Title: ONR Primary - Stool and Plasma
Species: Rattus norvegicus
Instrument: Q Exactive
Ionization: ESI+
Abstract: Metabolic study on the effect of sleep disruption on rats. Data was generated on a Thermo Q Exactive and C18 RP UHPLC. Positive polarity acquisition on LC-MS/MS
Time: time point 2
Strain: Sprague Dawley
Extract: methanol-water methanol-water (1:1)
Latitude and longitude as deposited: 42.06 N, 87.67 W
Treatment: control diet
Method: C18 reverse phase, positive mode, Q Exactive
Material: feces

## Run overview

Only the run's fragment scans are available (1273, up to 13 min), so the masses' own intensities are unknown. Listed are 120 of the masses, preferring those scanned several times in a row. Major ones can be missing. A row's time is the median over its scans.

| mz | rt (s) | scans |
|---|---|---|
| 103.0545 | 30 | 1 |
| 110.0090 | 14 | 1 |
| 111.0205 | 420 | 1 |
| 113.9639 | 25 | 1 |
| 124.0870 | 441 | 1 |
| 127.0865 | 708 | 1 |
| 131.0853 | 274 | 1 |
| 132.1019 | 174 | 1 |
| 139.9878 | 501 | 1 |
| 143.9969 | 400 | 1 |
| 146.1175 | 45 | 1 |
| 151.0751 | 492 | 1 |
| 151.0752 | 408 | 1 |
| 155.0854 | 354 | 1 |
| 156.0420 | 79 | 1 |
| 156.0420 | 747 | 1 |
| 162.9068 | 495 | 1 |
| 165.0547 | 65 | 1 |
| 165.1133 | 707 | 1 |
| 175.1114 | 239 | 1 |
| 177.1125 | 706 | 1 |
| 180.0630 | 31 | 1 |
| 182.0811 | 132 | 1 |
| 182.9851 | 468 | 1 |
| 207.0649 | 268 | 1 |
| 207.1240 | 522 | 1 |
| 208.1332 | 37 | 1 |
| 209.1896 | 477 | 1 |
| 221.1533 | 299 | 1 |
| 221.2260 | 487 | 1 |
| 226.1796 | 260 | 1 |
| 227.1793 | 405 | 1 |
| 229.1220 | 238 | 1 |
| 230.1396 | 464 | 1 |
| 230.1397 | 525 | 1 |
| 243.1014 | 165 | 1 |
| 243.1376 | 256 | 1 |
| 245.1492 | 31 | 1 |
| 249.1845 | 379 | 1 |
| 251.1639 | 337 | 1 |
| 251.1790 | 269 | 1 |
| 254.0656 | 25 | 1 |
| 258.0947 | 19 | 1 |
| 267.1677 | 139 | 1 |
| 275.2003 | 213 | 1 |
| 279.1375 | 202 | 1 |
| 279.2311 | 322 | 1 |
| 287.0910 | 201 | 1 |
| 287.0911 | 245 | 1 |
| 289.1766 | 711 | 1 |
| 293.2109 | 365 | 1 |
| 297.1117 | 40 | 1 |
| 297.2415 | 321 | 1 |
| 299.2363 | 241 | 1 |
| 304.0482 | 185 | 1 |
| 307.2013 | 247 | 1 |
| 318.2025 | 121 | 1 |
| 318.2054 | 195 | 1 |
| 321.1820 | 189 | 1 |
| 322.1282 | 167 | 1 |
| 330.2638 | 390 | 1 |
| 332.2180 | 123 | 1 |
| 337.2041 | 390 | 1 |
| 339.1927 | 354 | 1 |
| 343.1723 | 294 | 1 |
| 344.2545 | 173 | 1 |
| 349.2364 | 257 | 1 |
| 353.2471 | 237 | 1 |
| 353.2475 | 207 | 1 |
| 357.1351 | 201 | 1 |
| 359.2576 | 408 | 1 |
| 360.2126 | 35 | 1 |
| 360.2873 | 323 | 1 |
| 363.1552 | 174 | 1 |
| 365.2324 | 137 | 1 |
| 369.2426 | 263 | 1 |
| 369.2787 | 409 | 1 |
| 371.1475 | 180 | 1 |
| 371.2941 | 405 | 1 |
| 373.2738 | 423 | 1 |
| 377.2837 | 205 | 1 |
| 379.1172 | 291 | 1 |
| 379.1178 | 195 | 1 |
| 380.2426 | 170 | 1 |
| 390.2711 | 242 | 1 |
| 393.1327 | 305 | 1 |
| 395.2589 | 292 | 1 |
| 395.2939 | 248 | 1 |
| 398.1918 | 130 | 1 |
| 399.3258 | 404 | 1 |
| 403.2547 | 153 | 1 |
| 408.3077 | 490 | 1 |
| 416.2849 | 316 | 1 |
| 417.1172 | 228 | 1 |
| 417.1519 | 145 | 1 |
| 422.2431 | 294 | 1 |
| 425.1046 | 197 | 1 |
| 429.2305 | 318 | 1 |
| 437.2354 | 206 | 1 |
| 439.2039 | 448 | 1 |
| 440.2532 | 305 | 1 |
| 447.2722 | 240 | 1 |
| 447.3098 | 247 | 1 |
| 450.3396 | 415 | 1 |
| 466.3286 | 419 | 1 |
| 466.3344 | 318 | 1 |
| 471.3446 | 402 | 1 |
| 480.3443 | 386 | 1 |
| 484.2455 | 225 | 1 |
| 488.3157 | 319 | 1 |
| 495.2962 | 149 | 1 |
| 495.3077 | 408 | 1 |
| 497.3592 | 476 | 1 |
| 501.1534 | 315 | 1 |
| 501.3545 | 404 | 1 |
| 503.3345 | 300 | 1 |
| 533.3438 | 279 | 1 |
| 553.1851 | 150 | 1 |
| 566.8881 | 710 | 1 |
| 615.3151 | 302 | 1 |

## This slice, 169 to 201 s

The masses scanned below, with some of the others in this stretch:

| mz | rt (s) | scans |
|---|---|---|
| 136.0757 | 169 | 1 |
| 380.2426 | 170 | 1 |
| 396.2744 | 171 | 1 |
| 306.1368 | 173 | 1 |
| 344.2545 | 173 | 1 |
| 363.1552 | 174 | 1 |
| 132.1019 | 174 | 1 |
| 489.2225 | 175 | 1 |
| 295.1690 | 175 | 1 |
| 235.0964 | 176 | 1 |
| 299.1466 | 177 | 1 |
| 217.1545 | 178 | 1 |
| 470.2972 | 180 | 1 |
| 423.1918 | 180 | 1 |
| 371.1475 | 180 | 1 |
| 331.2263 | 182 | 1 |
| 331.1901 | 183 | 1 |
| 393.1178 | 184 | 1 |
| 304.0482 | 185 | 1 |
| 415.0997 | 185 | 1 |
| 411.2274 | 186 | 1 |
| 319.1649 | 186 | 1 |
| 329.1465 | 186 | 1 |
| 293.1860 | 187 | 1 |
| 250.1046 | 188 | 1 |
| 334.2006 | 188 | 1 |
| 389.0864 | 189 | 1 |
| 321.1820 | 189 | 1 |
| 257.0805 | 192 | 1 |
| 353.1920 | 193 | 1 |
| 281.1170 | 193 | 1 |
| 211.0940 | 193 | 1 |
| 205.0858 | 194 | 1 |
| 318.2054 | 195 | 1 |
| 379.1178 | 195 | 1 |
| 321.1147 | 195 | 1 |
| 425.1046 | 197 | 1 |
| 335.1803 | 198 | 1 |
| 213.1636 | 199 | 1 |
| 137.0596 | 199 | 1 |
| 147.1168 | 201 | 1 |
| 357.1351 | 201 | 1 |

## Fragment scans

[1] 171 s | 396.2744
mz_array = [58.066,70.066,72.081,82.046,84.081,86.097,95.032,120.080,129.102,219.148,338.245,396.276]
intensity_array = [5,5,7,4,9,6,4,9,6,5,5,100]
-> Ion formula probably C22H38NO5+. (p = 0.71).
Peak formulas, by exact mass:
  396.276: precursor
  338.245: C20H34O4+•
  120.080: C8H10N+
  86.097: C5H12N+
  84.081: C5H10N+
  72.081: C4H10N+
  70.066: C4H8N+
  58.066: C3H8N+

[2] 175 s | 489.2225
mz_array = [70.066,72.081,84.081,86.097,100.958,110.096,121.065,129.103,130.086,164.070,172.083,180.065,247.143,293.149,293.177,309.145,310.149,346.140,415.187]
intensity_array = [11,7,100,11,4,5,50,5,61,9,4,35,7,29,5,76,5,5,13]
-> By mass alone: 130.086 C6H12NO2+, 121.065 C8H9O+, 84.081 C5H10N+. Possible markers: 84.081 (lysine or pipecolate immonium).

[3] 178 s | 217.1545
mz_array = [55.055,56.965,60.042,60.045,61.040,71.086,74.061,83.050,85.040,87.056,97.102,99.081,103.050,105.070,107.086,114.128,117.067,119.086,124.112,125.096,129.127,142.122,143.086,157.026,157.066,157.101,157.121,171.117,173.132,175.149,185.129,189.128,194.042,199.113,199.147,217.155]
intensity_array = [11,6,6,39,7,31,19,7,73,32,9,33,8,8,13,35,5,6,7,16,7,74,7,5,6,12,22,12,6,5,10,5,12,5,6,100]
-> Likely formula C10H20N2O3 ([M+H]+, ion C10H21N2O3+). (p = 0.86).
Peak formulas, by exact mass:
  217.155: precursor
  185.129: C9H17N2O2+ (loss of CH4O)
  142.122: C8H16NO+ (loss of C2H5NO2)
  129.127: C8H17O+ (loss of C2H4N2O2)
  125.096: C8H13O+ (loss of C2H8N2O2)
  124.112: C8H14N+ (loss of C2H7NO3)
  119.086: C9H11+
  117.067: C4H9N2O2+
  114.128: C7H16N+
  107.086: C8H11+
  105.070: C8H9+
  103.050: C3H7N2O2+
  99.081: C6H11O+
  97.102: C7H13+
  87.056: C3H7N2O+
  85.040: C3H5N2O+
  83.050: C5H7O+
  74.061: C3H8NO+
  71.086: C5H11+
  60.045: C2H6NO+
  55.055: C4H7+

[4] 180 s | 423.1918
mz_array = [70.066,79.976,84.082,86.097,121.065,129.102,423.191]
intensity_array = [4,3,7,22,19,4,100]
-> By mass alone: 121.065 C8H9O+, 86.097 C5H12N+. Possible markers: 86.097 (leucine or isoleucine immonium).

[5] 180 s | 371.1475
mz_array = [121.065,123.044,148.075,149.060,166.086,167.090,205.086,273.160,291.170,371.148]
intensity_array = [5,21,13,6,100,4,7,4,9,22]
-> By mass alone: 148.075 C9H10NO+, 123.044 C7H7O2+.

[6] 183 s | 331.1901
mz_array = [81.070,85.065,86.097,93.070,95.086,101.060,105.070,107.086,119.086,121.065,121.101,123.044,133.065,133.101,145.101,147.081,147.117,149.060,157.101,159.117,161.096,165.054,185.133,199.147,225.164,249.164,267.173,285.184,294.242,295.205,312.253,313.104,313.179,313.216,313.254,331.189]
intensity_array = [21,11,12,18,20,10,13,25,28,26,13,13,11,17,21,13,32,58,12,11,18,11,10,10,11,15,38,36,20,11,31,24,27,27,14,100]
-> Losses from the precursor: C5H8O4 to 199.147, C6H10O4 to 185.133. By mass alone: 159.117 C12H15+, 157.101 C12H13+, 147.117 C11H15+, 145.101 C11H13+, 133.101 C10H13+, 123.044 C7H7O2+, 121.101 C9H13+, 121.065 C8H9O+, 119.086 C9H11+, 107.086 C8H11+, 105.070 C8H9+, 101.060 C5H9O2+, 95.086 C7H11+, 93.070 C7H9+, 86.097 C5H12N+, 85.065 C5H9O+, 81.070 C6H9+. Possible markers: 86.097 (leucine or isoleucine immonium).

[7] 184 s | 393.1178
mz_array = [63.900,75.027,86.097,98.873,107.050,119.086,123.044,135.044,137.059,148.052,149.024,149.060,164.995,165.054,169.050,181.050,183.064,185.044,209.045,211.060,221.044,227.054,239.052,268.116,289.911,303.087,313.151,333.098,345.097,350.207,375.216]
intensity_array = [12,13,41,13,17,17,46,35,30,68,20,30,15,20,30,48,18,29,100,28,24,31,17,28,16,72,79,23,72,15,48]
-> Losses from the precursor: C2H4O2 to 333.098. By mass alone: 123.044 C7H7O2+, 119.086 C9H11+, 86.097 C5H12N+. Possible markers: 86.097 (leucine or isoleucine immonium).

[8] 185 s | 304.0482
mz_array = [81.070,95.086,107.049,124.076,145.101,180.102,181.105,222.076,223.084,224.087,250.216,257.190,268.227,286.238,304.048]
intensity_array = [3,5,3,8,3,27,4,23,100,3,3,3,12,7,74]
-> Formula candidates: C11H14NO7S+ 0.70. The first would be C11H13NO7S as [M+H]+. If C11H14NO7S+: fragments: 222.076 C11H12NO4+, 180.102 C10H14NO2+, 124.076 C7H10NO+, 95.086 C7H11+.

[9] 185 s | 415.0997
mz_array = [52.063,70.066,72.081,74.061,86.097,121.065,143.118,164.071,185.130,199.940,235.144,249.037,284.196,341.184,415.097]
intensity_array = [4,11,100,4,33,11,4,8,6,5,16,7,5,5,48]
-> By mass alone: 121.065 C8H9O+, 86.097 C5H12N+, 72.081 C4H10N+. Possible markers: 86.097 (leucine or isoleucine immonium).

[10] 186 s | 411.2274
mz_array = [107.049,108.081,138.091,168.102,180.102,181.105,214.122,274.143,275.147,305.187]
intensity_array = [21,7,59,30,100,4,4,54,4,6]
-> Likely formula C24H30N2O4 ([M+H]+, ion C24H31N2O4+). (p = 0.88).
Peak formulas, by exact mass:
  305.187: C17H25N2O3+
  274.143: C16H20NO3+
  214.122: C14H16NO+
  180.102: C10H14NO2+
  168.102: C9H14NO2+
  138.091: C8H12NO+
  108.081: C7H10N+
  107.049: C7H7O+

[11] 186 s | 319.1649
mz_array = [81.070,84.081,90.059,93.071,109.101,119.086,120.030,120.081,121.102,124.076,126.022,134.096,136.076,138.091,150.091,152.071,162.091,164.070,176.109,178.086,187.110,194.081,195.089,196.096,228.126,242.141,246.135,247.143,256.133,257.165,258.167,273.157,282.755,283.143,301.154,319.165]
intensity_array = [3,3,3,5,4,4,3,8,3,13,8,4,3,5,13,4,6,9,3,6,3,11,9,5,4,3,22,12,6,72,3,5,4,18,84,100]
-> Likely formula C17H22N2O4 ([M+H]+, ion C17H23N2O4+). A better scan would help confirm this. (p = 0.86).
Peak formulas, by exact mass:
  319.165: precursor
  301.154: C17H21N2O3+ (loss of H2O)
  257.165: C16H21N2O+ (loss of CH2O3)
  256.133: C16H18NO2+ (loss of CH5NO2)
  196.096: C10H14NO3+
  195.089: C10H13NO3+•
  194.081: C10H12NO3+
  178.086: C10H12NO2+
  164.070: C9H10NO2+
  162.091: C10H12NO+
  152.071: C8H10NO2+
  150.091: C9H12NO+
  138.091: C8H12NO+
  136.076: C8H10NO+
  134.096: C9H12N+
  124.076: C7H10NO+
  120.081: C8H10N+
  119.086: C9H11+
  109.101: C8H13+
  93.071: C7H9+

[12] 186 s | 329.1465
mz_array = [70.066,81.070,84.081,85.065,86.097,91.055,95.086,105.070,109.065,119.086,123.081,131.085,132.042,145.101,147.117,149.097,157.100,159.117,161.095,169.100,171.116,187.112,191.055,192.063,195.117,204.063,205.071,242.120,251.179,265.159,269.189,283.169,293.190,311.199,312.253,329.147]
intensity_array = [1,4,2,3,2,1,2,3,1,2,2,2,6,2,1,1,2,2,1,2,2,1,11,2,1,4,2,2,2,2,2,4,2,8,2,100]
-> Ion formula probably C16H22N2NaO4+. (p = 0.53).
Peak formulas, by exact mass:
  329.147: precursor
  205.071: C9H12NNaO3+•
  204.063: C9H11NNaO3+
  195.117: C15H15+
  192.063: C8H11NNaO3+
  191.055: C8H10NNaO3+•
  187.112: C13H15O+
  171.116: C13H15+
  169.100: C13H13+
  161.095: C9H14NaO+
  159.117: C12H15+
  149.097: C10H13O+
  147.117: C11H15+
  145.101: C11H13+
  132.042: C6H7NNaO+
  131.085: C10H11+
  123.081: C8H11O+
  119.086: C9H11+
  109.065: C7H9O+
  105.070: C8H9+
  95.086: C7H11+
  91.055: C7H7+
  86.097: C5H12N+
  85.065: C5H9O+
  84.081: C5H10N+
  81.070: C6H9+
  70.066: C4H8N+

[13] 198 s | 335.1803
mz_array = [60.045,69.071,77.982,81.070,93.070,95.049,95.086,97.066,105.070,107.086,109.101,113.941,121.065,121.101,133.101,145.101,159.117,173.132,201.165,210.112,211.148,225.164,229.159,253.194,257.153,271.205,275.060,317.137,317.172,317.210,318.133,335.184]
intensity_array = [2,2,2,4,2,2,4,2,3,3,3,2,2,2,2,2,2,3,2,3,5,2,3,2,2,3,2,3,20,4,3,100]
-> By mass alone: 173.132 C13H17+, 159.117 C12H15+, 145.101 C11H13+, 133.101 C10H13+, 121.101 C9H13+, 121.065 C8H9O+, 109.101 C8H13+, 107.086 C8H11+, 105.070 C8H9+, 95.086 C7H11+, 95.049 C6H7O+, 93.070 C7H9+, 81.070 C6H9+.

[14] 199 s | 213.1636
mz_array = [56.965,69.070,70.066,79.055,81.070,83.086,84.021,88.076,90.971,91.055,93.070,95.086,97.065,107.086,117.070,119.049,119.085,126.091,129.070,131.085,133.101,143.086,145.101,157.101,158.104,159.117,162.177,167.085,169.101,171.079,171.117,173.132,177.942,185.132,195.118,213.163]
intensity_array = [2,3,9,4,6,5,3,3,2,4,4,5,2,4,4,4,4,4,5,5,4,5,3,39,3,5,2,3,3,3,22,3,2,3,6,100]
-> Losses from the precursor: C3H6 to 171.117, C4H8 to 157.101. By mass alone: 171.117 C13H15+, 159.117 C12H15+, 157.101 C12H13+, 143.086 C11H11+, 133.101 C10H13+, 129.070 C10H9+, 119.085 C9H11+, 117.070 C9H9+, 107.086 C8H11+, 95.086 C7H11+, 93.070 C7H9+, 91.055 C7H7+, 83.086 C6H11+, 81.070 C6H9+, 79.055 C6H7+, 69.070 C5H9+.

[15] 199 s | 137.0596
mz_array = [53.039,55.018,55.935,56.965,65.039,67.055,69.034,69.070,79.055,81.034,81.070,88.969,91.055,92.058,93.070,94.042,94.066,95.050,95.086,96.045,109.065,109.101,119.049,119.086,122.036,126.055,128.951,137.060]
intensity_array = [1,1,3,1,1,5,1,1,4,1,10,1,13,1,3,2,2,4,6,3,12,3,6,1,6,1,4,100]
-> Likely formula C8H8O2 ([M+H]+, ion C8H9O2+). (p = 0.79).
Peak formulas, by exact mass:
  137.060: precursor
  122.036: C7H6O2+•
  119.049: C8H7O+ (loss of H2O)
  109.065: C7H9O+ (loss of CO)
  95.050: C6H7O+ (loss of C2H2O)
  94.042: C6H6O+•
  93.070: C7H9+ (loss of CO2)
  91.055: C7H7+ (loss of CH2O2)
  81.070: C6H9+ (loss of C2O2)
  81.034: C5H5O+ (loss of C3H4O)
  79.055: C6H7+ (loss of C2H2O2)
  69.034: C4H5O+ (loss of C4H4O)
  67.055: C5H7+ (loss of C3H2O2)
  65.039: C5H5+ (loss of C3H4O2)
  55.018: C3H3O+ (loss of C5H6O)
  53.039: C4H5+ (loss of C4H4O2)
Ranked candidates for C8H8O2 [M+H]+:
  4-ethylcyclohexa-3,5-diene-1,2-dione, CCC1=CC(=O)C(=O)C=C1, p=5%
  3-ethylcyclohexa-3,5-diene-1,2-dione, CCC1=CC=CC(=O)C1=O, p=5%
  2,6-Dimethylbenzoquinone, CC1=CC(=O)C=C(C)C1=O, p=4%
  none of these, p=86%

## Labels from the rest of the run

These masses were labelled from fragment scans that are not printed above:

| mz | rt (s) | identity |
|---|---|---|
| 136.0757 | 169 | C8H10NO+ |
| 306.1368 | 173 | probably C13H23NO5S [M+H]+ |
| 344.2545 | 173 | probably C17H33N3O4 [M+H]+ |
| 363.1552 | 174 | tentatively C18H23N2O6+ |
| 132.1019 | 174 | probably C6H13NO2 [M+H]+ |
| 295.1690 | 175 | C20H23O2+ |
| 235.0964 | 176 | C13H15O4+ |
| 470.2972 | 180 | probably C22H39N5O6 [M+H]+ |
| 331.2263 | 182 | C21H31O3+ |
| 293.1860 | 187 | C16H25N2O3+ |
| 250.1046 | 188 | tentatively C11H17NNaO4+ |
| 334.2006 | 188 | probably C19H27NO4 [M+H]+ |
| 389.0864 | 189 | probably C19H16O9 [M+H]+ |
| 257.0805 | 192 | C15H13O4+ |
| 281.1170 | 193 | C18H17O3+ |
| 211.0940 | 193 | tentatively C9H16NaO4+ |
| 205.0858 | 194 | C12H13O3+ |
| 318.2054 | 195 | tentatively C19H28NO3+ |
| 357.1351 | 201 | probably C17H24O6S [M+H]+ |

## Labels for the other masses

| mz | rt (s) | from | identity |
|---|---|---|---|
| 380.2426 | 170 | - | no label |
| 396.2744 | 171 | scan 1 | tentatively C22H38NO5+ |
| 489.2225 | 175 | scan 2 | no label |
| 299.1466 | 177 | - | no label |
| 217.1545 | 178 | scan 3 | probably C10H20N2O3 [M+H]+ |
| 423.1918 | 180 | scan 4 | no label |
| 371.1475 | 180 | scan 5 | no label |
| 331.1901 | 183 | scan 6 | no label |
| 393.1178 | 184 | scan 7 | no label |
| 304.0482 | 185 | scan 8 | no label |
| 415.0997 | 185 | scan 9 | no label |
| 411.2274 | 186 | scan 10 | probably C24H30N2O4 [M+H]+ |
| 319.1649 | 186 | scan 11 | probably C17H22N2O4 [M+H]+ |
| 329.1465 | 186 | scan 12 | tentatively C16H22N2NaO4+ |
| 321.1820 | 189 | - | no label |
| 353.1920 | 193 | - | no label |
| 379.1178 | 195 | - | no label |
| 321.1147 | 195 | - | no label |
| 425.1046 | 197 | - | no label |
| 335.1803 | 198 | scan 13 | no label |
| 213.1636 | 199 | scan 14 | no label |
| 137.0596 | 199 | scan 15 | probably C8H8O2 [M+H]+ |
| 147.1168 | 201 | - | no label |